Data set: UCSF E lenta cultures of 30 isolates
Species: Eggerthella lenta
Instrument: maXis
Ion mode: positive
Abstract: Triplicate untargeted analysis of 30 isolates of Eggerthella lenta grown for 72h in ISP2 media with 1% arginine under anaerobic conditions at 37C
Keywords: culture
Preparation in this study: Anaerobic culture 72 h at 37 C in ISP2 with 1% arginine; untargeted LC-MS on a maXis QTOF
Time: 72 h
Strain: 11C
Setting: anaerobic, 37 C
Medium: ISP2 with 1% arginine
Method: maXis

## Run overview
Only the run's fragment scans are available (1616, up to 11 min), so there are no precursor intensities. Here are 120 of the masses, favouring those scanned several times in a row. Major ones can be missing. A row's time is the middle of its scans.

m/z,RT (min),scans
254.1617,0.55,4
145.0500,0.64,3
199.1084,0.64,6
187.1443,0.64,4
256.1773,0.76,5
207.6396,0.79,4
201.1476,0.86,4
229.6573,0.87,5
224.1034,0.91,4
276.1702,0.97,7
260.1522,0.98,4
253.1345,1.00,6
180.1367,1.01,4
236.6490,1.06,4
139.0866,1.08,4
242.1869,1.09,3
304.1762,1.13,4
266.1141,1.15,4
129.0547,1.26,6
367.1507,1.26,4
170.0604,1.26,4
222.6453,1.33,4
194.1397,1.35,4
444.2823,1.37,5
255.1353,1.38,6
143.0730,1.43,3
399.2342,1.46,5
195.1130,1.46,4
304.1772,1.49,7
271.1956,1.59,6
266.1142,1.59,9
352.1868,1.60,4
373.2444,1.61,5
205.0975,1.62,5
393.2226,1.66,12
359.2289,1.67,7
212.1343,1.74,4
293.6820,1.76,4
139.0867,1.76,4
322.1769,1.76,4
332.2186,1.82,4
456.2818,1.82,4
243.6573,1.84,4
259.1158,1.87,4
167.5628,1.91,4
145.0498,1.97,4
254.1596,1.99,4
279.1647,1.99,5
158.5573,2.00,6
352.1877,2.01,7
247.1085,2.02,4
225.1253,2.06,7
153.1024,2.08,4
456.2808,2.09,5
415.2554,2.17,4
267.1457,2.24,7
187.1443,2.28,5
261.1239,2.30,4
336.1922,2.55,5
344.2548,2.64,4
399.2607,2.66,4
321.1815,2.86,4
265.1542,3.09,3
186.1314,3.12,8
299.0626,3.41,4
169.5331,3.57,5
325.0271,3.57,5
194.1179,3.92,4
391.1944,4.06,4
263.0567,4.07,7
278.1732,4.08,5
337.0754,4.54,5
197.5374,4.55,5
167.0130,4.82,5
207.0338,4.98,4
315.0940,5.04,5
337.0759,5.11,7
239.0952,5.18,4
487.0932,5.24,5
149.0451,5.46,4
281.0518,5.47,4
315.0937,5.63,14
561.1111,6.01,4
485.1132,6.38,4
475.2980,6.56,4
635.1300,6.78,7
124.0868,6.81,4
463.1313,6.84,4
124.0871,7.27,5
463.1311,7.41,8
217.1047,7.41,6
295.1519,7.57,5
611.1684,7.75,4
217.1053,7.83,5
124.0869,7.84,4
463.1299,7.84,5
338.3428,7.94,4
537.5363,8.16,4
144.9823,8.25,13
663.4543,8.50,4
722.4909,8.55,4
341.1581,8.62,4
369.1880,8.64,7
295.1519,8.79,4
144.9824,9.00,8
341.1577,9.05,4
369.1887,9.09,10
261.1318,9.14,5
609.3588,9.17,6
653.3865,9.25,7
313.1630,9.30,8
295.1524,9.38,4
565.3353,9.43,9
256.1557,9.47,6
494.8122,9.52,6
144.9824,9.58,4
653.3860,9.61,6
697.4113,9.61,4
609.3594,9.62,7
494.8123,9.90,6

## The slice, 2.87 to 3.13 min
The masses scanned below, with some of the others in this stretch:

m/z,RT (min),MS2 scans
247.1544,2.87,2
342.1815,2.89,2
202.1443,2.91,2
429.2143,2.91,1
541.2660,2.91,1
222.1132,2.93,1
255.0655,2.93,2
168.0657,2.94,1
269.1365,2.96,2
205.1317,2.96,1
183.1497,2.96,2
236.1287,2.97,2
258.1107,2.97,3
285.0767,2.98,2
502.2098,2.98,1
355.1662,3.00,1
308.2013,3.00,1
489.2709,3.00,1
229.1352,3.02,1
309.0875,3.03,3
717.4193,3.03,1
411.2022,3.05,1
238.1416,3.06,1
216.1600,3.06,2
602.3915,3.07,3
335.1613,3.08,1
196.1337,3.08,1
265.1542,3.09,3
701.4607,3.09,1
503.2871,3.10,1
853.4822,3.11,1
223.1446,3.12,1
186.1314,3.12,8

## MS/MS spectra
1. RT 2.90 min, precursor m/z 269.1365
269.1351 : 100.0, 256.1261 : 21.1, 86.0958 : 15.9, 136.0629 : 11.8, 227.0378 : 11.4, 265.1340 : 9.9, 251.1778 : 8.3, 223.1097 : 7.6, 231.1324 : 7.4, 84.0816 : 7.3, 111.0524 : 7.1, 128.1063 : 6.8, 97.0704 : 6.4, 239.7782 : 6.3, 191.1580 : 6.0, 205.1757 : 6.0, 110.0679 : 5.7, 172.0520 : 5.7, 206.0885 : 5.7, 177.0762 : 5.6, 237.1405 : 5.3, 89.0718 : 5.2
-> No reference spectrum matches. No formula scored well. Precursor loses C6H12O6 to 89.0718. By mass alone: 89.0718 C3H9N2O+, 86.0958 C5H12N+, 84.0816 C5H10N+. Often a marker: 86.0958 (leucine or isoleucine immonium), 84.0816 (lysine or pipecolate immonium); isomers are possible.

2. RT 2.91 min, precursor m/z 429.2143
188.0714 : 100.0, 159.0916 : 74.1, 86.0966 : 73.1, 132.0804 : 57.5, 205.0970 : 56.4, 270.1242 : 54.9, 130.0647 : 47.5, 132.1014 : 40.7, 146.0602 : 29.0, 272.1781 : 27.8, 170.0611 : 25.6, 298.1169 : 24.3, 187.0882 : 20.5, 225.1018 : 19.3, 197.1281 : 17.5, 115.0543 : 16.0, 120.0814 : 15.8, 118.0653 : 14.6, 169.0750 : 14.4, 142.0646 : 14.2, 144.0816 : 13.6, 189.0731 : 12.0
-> C22H29N4O5+; most likely C22H28N4O5 as [M+H]+. No structure assigned. Confidence 0.84.
Peaks:
  86.0966 = C5H12N+
  115.0543 = C9H7+
  118.0653 = C8H8N+
  120.0814 = C8H10N+
  130.0647 = C9H8N+
  132.0804 = C9H10N+
  132.1014 = C6H14NO2+
  142.0646 = C10H8N+
  144.0816 = C10H10N+
  146.0602 = C9H8NO+
  159.0916 = C10H11N2+
  170.0611 = C11H8NO+
  188.0714 = C11H10NO2+
  197.1281 = C10H17N2O2+
  205.0970 = C11H13N2O2+
  225.1018 = C14H13N2O+
  270.1242 = C15H16N3O2+
  272.1781 = C18H24O2+•

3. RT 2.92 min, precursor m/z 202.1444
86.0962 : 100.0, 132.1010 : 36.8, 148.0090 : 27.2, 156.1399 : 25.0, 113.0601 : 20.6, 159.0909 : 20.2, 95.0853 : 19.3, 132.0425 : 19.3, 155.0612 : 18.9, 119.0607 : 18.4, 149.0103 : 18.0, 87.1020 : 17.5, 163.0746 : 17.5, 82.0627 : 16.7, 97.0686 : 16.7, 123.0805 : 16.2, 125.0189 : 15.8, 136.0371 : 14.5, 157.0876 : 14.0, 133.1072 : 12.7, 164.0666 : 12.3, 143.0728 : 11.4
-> Composition C10H20NO3+; not identified further.

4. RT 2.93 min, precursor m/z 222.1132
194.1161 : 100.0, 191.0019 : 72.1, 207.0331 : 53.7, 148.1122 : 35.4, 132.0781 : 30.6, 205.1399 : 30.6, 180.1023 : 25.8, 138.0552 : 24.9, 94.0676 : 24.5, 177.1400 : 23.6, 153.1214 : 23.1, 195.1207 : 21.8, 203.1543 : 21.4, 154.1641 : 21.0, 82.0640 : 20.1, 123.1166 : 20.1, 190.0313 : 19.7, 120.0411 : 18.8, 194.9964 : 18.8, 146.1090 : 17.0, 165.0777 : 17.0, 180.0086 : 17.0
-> Ion formula probably C12H16NO3+. Much of the strong signal is not assigned to this ion.

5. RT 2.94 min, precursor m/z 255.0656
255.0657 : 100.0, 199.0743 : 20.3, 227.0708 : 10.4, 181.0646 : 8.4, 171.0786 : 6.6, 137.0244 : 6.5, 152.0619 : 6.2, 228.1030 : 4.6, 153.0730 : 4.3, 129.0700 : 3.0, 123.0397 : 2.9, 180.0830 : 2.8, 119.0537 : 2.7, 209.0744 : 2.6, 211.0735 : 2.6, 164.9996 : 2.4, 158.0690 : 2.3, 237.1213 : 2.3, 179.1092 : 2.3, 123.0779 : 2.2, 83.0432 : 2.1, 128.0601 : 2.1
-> Composition C15H11O4+; not identified further.

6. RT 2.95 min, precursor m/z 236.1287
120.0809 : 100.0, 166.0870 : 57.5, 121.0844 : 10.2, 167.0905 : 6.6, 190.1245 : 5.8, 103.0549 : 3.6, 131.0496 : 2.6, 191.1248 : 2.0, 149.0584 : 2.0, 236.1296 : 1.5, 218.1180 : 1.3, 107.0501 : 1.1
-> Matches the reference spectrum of Phe-C4:0. Formula C13H17NO3, ion [M+H]+, structure CCCC(=O)NC(Cc1ccccc1)C(=O)O.
Peaks:
  103.0549 = C8H7+
  107.0501 = C7H7O+
  120.0809 = C8H10N+ phenylalanine immonium
  131.0496 = C9H7O+
  166.0870 = C9H12NO2+ (loss of C4H6O)
  236.1296 = C13H18NO3+ (precursor)

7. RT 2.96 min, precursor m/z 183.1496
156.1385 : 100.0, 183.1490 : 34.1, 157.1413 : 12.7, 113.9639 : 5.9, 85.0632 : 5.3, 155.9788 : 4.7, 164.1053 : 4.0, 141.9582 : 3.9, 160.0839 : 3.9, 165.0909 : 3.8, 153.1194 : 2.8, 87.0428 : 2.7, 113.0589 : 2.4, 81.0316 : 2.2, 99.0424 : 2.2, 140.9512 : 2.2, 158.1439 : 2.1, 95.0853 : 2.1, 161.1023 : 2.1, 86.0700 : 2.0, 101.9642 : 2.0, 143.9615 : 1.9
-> C10H19N2O+; most likely C10H18N2O as [M+H]+. No structure assigned. This scan alone may not settle the call. Confidence 0.92.
Peaks:
  156.1385 = C9H18NO+ (loss of HCN)
  183.1490 = C10H19N2O+ (precursor)

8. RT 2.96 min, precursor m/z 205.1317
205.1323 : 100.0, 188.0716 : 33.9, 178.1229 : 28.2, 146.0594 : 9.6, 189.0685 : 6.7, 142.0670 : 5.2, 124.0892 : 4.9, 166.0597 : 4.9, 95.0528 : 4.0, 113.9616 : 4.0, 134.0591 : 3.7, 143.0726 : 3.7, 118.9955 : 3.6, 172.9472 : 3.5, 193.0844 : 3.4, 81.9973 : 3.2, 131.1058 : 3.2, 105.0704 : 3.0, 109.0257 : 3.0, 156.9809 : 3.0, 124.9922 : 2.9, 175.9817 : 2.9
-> Comes out with scan 7, and the two masses fit one molecule, C10H18N2O, as [M+H]+ there and [M+Na]+ here. That would make the ion C10H18N2NaO+.

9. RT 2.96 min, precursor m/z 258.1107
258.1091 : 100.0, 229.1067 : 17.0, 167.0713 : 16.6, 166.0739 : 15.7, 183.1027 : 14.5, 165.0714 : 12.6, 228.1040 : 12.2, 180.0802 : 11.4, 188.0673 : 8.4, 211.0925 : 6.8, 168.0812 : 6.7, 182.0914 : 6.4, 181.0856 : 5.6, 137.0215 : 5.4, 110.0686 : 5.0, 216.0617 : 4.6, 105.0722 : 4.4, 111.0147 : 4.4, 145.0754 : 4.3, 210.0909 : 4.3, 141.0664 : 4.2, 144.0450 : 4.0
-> Appears at about the same time as scan 6, and the two masses fit one molecule, C13H17NO3, as [M+H]+ there and [M+Na]+ here. So this ion is probably C13H17NNaO3+.

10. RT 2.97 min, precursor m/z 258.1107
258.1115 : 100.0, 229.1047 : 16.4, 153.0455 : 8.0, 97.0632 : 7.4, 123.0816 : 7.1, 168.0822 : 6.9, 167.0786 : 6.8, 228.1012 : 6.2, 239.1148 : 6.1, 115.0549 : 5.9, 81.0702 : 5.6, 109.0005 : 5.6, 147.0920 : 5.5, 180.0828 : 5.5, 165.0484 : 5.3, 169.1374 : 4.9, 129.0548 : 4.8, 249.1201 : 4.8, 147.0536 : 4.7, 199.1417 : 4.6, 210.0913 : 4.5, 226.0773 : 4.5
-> Appears at about the same time as scan 6, and together they fit one molecule, C13H17NO3, as [M+H]+ there and [M+Na]+ here. The ion is then C13H17NNaO3+.

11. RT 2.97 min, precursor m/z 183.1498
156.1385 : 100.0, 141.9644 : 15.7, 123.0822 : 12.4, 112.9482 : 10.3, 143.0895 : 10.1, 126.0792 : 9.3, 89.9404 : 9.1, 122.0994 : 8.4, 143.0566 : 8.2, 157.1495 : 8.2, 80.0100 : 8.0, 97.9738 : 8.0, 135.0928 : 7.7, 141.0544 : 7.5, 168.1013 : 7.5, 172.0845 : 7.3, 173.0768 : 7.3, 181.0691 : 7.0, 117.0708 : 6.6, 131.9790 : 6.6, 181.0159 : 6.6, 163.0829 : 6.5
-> C10H19N2O+; most likely C10H18N2O as [M+H]+. No structure assigned. Confidence 0.74.
Peaks:
  135.0928 = C8H11N2+
  156.1385 = C9H18NO+ (loss of HCN)

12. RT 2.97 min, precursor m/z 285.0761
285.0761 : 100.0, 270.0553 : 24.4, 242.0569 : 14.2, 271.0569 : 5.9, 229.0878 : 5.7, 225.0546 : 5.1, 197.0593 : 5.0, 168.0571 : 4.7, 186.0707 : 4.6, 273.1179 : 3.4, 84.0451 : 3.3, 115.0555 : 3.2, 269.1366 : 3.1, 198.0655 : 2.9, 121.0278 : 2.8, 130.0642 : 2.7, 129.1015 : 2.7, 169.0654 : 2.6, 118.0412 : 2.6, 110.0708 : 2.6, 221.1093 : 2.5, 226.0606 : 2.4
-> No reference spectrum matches. No formula scored well. Precursor loses C2H4O2 to 225.0546. By mass alone: 115.0555 C9H7+, 110.0708 C5H8N3+, 84.0451 C4H6NO+.

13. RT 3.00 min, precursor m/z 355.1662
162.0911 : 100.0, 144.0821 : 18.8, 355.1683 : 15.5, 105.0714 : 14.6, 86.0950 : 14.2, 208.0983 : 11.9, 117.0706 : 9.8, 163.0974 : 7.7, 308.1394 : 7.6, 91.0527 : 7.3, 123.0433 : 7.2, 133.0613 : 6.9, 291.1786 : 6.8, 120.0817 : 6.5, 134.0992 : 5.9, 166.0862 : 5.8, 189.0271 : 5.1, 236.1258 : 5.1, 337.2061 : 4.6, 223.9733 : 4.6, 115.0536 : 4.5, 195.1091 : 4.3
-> C20H23N2O4+; most likely C20H22N2O4 as [M+H]+. No structure assigned. Confidence 0.84.
Possible structures for C20H22N2O4 [M+H]+ (probability):
  CC(=O)NC(Cc1ccccc1)C(=O)NC(Cc1ccccc1)C(=O)O: 0.14
  not listed: 0.86
Peaks:
  115.0536 = C9H7+
  117.0706 = C9H9+
  120.0817 = C8H10N+
  123.0433 = C7H7O2+
  133.0613 = C4H9N2O3+
  162.0911 = C10H12NO+
  166.0862 = C9H12NO2+
  208.0983 = C11H14NO3+
  355.1683 = C20H23N2O4+ (precursor)

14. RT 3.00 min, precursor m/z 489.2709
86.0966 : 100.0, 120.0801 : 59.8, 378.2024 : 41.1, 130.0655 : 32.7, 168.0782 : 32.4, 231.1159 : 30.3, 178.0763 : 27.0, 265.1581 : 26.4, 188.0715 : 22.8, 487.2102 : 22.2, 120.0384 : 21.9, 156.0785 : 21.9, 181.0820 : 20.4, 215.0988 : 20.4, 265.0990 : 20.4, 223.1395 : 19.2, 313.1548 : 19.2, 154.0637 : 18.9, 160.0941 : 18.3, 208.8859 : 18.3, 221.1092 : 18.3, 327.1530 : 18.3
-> Ion formula probably C25H37N4O6+. This scan alone may not settle the call. Confidence 0.82.
Peaks:
  86.0966 = C5H12N+
  120.0801 = C8H10N+
  130.0655 = C9H8N+
  154.0637 = C8H10O3+•
  168.0782 = C9H12O3+•
  181.0820 = C5H13N2O5+
  188.0715 = C11H10NO2+
  215.0988 = C4H15N4O6+
  221.1092 = C15H13N2+
  223.1395 = C7H19N4O4+
  231.1159 = C18H15+
  265.0990 = C16H13N2O2+
  313.1548 = C18H21N2O3+
  378.2024 = C19H28N3O5+

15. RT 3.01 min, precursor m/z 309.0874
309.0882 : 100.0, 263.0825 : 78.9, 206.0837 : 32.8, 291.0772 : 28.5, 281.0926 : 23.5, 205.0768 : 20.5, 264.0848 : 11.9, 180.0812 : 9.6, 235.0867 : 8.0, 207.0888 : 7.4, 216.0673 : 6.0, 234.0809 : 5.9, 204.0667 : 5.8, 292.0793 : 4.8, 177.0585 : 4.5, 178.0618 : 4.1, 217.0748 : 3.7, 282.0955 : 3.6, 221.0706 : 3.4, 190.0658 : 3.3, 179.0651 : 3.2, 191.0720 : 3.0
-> [M+H]+ of C17H12N2O4; best candidate, uncertain: Flazin, O=C(O)c1cc2c([nH]c3ccccc32)c(-c2ccc(CO)o2)n1. Confidence 0.51.
Possible structures for C17H12N2O4 [M+H]+ (probability):
  Flazin, O=C(O)c1cc2c([nH]c3ccccc32)c(-c2ccc(CO)o2)n1: 0.51
  O=C1c2ncccc2-c2[nH]c(=O)c3cc(CO)c(CO)cc3c21: 0.03
  not listed: 0.46
Peaks:
  180.0812 = C13H10N+
  190.0658 = C14H8N+
  204.0667 = C11H10NO3+
  205.0768 = C14H9N2+
  206.0837 = C14H10N2+•
  216.0673 = C12H10NO3+ (loss of C5H3NO)
  221.0706 = C14H9N2O+ (loss of C3H4O3)
  235.0867 = C15H11N2O+ (loss of C2H2O3)
  263.0825 = C16H11N2O2+ (loss of CH2O2)
  281.0926 = C16H13N2O3+ (loss of CO)
  291.0772 = C17H11N2O3+ (loss of H2O)
  309.0882 = C17H13N2O4+ (precursor)

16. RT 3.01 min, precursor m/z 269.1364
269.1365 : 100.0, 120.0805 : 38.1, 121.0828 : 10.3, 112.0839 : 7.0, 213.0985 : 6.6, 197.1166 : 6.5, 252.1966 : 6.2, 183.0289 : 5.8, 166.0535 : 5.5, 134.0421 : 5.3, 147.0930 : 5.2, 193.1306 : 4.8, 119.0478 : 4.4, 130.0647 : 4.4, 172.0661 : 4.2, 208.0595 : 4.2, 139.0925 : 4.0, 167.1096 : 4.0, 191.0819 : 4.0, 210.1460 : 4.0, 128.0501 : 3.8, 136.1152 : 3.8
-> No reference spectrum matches. No formula scored well. By mass alone: 130.0647 C9H8N+, 128.0501 C9H6N+, 120.0805 C8H10N+. Often a marker: 120.0805 (phenylalanine immonium); isomers are possible.

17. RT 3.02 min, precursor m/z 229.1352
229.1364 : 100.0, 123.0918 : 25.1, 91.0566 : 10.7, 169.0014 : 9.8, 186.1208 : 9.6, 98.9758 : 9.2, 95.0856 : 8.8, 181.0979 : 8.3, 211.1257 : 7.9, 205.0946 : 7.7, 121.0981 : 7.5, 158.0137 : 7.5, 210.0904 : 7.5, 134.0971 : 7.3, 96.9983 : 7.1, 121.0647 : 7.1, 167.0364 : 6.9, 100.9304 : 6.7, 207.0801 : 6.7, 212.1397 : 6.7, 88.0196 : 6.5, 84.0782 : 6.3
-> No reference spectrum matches. No formula scored well. Precursor loses H2O to 211.1257. By mass alone: 134.0971 C9H12N+, 123.0918 C7H11N2+, 95.0856 C7H11+.

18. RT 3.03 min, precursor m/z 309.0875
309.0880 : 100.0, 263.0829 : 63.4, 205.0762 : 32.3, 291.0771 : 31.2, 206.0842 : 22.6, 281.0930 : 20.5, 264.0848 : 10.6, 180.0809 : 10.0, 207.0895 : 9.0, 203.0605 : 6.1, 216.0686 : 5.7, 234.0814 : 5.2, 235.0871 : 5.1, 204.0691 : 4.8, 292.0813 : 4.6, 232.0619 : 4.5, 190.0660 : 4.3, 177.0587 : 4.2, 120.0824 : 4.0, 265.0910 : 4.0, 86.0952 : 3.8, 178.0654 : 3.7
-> [M+H]+ of C17H12N2O4; best candidate, uncertain: Flazin, O=C(O)c1cc2c([nH]c3ccccc32)c(-c2ccc(CO)o2)n1. Confidence 0.50.
Possible structures for C17H12N2O4 [M+H]+ (probability):
  Flazin, O=C(O)c1cc2c([nH]c3ccccc32)c(-c2ccc(CO)o2)n1: 0.50
  O=C1c2ncccc2-c2[nH]c(=O)c3cc(CO)c(CO)cc3c21: 0.03
  not listed: 0.47
Peaks:
  178.0654 = C13H8N+
  180.0809 = C13H10N+
  190.0660 = C14H8N+
  205.0762 = C14H9N2+
  206.0842 = C14H10N2+•
  232.0619 = C12H10NO4+ (loss of C5H3N)
  235.0871 = C15H11N2O+ (loss of C2H2O3)
  263.0829 = C16H11N2O2+ (loss of CH2O2)
  281.0930 = C16H13N2O3+ (loss of CO)
  291.0771 = C17H11N2O3+ (loss of H2O)
  309.0880 = C17H13N2O4+ (precursor)

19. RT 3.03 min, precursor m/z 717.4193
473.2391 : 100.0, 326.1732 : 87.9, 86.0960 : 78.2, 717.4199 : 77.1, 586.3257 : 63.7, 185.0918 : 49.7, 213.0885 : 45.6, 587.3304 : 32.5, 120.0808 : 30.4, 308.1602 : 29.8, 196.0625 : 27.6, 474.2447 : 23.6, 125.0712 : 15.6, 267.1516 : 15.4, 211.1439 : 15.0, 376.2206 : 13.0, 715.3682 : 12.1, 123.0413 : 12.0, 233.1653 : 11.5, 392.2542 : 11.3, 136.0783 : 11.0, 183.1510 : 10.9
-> C36H57N6O9+; most likely C36H56N6O9 as [M+H]+. No structure assigned. Confidence 0.77.
Peaks:
  86.0960 = C5H12N+
  120.0808 = C8H10N+
  125.0712 = C6H9N2O+
  185.0918 = C8H13N2O3+
  196.0625 = C10H6N5+
  211.1439 = C11H19N2O2+
  233.1653 = C14H21N2O+
  308.1602 = C15H22N3O4+
  376.2206 = C15H30N5O6+
  392.2542 = C21H34N3O4+
  587.3304 = C32H47N2O8+
  717.4199 = C36H57N6O9+ (precursor)

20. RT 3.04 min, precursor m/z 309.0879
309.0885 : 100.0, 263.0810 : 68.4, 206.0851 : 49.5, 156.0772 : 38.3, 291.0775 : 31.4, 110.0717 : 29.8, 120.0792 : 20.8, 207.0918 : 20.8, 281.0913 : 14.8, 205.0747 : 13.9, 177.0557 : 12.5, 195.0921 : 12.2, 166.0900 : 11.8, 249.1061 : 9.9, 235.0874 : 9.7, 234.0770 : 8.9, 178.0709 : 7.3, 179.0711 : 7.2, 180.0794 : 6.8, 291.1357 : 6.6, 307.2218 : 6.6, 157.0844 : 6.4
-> [M+H]+ of C17H12N2O4; best candidate, uncertain: Flazin, O=C(O)c1cc2c([nH]c3ccccc32)c(-c2ccc(CO)o2)n1. Confidence 0.52.
Possible structures for C17H12N2O4 [M+H]+ (probability):
  Flazin, O=C(O)c1cc2c([nH]c3ccccc32)c(-c2ccc(CO)o2)n1: 0.52
  O=C1c2ncccc2-c2[nH]c(=O)c3cc(CO)c(CO)cc3c21: 0.05
  not listed: 0.43
Peaks:
  177.0557 = C10H9O3+
  195.0921 = C13H11N2+
  206.0851 = C14H10N2+•
  207.0918 = C14H11N2+
  235.0874 = C15H11N2O+ (loss of C2H2O3)
  263.0810 = C16H11N2O2+ (loss of CH2O2)
  281.0913 = C16H13N2O3+ (loss of CO)
  291.0775 = C17H11N2O3+ (loss of H2O)
  309.0885 = C17H13N2O4+ (precursor)

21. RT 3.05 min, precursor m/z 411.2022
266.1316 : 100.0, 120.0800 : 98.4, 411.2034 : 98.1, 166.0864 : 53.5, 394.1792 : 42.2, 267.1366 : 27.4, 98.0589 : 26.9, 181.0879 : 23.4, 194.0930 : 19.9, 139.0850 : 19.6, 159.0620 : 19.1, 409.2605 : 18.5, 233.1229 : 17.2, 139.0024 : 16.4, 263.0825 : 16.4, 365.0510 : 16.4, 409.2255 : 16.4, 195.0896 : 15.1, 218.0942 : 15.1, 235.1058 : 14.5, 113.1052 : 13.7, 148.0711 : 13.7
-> Ion formula probably C22H27N4O4+. Another ion of the same compound would help confirm this. Confidence 0.51.
Peaks:
  120.0800 = C8H10N+
  148.0711 = C4H10N3O3+
  166.0864 = C9H12NO2+
  181.0879 = C13H11N+•
  194.0930 = C9H12N3O2+
  195.0896 = C10H13NO3+•
  218.0942 = C13H14O3+•
  263.0825 = C16H11N2O2+
  266.1316 = C18H18O2+•
  394.1792 = C22H24N3O4+ (loss of NH3)
  411.2034 = C22H27N4O4+ (precursor)

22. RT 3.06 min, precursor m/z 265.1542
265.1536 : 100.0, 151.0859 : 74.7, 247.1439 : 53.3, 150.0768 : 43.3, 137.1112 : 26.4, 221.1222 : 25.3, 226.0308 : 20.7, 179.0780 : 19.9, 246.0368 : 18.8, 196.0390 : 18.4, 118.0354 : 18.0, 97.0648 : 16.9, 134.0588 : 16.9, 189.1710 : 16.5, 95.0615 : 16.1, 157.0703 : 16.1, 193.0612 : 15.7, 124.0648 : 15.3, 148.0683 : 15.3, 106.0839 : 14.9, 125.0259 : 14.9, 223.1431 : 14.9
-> Ion formula probably C14H21N2O3+. This scan alone may not settle the call. Much of the strong signal is not assigned to this ion.

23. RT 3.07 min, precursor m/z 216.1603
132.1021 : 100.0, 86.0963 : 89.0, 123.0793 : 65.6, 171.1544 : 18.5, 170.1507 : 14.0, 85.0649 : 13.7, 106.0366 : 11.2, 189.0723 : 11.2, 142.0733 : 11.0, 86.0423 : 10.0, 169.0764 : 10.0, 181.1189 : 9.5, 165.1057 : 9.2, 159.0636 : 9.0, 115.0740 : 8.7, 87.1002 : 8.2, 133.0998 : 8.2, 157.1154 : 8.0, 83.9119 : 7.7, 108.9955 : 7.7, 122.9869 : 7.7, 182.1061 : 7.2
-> C11H22NO3+; most likely C11H21NO3 as [M+H]+. No structure assigned. Confidence 0.83. Likely class: Carboxylic acids and derivatives.
Peaks:
  85.0649 = C5H9O+
  86.0963 = C5H12N+
  132.1021 = C6H14NO2+ (loss of C5H8O)

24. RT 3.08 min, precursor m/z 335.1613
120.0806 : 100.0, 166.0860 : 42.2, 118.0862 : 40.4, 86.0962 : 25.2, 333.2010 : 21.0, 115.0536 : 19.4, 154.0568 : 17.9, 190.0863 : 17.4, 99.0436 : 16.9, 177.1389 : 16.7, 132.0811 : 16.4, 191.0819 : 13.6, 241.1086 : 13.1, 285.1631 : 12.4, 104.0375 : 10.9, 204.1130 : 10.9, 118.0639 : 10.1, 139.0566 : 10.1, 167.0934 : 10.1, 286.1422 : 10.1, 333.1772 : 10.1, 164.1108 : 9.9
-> Ion formula probably C17H23N2O5+. This scan alone may not settle the call. Confidence 0.71.
Peaks:
  86.0962 = C5H12N+
  99.0436 = C5H7O2+
  104.0375 = C6H4N2+•
  115.0536 = C9H7+
  118.0862 = C5H12NO2+
  120.0806 = C8H10N+
  132.0811 = C9H10N+
  166.0860 = C9H12NO2+
  167.0934 = C9H13NO2+•
  177.1389 = C11H17N2+
  190.0863 = C11H12NO2+
  191.0819 = C10H11N2O2+
  241.1086 = C12H17O5+ (loss of C5H6N2)

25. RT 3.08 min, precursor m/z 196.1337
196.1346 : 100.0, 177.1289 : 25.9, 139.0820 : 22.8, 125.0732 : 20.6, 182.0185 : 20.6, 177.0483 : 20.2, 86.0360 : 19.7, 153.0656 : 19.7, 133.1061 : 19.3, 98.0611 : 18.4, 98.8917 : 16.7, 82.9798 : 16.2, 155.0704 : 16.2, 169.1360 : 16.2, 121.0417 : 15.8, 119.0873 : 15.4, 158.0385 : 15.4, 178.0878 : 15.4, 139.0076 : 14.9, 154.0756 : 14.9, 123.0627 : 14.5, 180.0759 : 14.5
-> Ion formula probably C11H18NO2+.

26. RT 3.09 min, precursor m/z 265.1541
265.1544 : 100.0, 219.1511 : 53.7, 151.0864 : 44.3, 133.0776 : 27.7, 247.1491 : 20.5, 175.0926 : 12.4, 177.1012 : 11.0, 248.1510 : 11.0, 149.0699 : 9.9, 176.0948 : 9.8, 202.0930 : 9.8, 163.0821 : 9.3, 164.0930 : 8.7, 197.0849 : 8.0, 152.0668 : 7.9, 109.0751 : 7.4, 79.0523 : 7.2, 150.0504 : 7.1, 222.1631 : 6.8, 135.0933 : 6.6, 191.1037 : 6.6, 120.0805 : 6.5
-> Composition C14H21N2O3+; not identified further. This scan alone may not settle the call.

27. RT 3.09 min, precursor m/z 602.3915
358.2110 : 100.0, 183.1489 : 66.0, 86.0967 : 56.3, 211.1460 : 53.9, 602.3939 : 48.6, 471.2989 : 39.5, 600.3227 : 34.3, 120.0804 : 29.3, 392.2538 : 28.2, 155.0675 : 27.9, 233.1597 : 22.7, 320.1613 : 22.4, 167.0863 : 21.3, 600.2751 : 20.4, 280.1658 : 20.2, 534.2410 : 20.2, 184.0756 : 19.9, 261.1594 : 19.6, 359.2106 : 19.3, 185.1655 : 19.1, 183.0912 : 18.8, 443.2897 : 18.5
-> Ion formula probably C32H52N5O6+. Confidence 0.67.
Possible structures for C32H51N5O6 [M+H]+ (probability):
  CCC(C)C(NC(=O)C(NC(=O)C(Cc1ccccc1)NC(=O)C(CC(C)C)NC(=O)C1CCCN1)C(C)CC)C(=O)O (in silico): 0.10
  CC(C)CC(N)C(=O)NC(CC(C)C)C(=O)N1CCCC1C(=O)NC(Cc1ccccc1)C(=O)NC(CC(C)C)C(=O)O: 0.04
  not listed: 0.86
Peaks:
  86.0967 = C5H12N+
  120.0804 = C8H10N+
  155.0675 = C3H11N2O5+
  167.0863 = C13H11+
  183.0912 = C12H11N2+
  183.1489 = C10H19N2O+
  184.0756 = C12H10NO+
  185.1655 = C10H21N2O+
  261.1594 = C15H21N2O2+
  280.1658 = C14H22N3O3+
  320.1613 = C16H22N3O4+
  392.2538 = C21H34N3O4+
  602.3939 = C32H52N5O6+ (precursor)

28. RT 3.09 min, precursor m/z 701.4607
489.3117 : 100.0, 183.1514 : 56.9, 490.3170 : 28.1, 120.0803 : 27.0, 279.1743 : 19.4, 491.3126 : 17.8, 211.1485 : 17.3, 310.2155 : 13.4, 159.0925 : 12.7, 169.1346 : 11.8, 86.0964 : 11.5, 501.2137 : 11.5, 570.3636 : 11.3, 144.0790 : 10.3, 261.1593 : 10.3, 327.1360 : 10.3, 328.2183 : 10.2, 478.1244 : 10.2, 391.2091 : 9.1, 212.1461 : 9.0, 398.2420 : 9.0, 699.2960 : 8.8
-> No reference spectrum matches. No formula scored well. By mass alone: 169.1346 C9H17N2O+, 120.0803 C8H10N+, 86.0964 C5H12N+. Often a marker: 120.0803 (phenylalanine immonium); isomers are possible.

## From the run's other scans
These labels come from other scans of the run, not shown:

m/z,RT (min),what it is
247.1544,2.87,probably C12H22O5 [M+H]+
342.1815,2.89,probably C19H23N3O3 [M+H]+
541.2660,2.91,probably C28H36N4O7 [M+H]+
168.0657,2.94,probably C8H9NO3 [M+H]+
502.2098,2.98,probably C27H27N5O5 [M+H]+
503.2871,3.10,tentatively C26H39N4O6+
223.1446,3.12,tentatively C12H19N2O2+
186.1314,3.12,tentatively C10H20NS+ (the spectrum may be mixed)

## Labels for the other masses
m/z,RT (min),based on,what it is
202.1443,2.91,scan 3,probably C10H20NO3+
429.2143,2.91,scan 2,probably C22H28N4O5 [M+H]+
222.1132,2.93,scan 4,tentatively C12H16NO3+ (the spectrum may be mixed)
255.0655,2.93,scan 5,probably C15H11O4+
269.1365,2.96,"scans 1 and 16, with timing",probably [M+Na]+ of the molecule that gives 247.1544 (C12H22O5)
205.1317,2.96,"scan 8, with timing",probably [M+Na]+ of the molecule that gives 183.1497 (C10H18N2O)
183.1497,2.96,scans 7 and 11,probably C10H18N2O [M+H]+
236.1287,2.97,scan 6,"putatively Phe-C4:0, C13H17NO3 [M+H]+"
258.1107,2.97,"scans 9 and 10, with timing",probably [M+Na]+ of the molecule that gives 236.1287 (putatively Phe-C4:0)
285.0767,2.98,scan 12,unassigned
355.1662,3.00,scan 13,probably C20H22N2O4 [M+H]+
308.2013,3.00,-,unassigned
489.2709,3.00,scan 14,tentatively C25H37N4O6+
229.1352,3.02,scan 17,unassigned
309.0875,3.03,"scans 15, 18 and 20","tentatively Flazin, C17H12N2O4 [M+H]+"
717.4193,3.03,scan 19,probably C36H56N6O9 [M+H]+
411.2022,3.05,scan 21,tentatively C22H27N4O4+
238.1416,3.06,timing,probably [M+Na]+ of the molecule that gives 216.1600 (C11H21NO3)
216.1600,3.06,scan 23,probably C11H21NO3 [M+H]+
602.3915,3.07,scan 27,tentatively C32H52N5O6+
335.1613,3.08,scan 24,tentatively C17H23N2O5+
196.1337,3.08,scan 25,tentatively C11H18NO2+
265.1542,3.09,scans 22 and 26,tentatively C14H21N2O3+ (the spectrum may be mixed)
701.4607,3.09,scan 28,unassigned
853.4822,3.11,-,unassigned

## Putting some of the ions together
- At 2.87 min, 2 masses probably come from one molecule, C12H22O5: 247.1544 [M+H]+ and 269.1365 [M+Na]+.
- At 2.96 min, 2 masses probably come from one molecule, C10H18N2O: 183.1497 [M+H]+ and 205.1317 [M+Na]+.
- At 2.97 min, 2 masses probably come from one molecule, putatively Phe-C4:0 (C13H17NO3): 236.1287 [M+H]+ and 258.1107 [M+Na]+.
- At 3.06 min, 2 masses probably come from one molecule, C11H21NO3: 216.1600 [M+H]+ and 238.1416 [M+Na]+.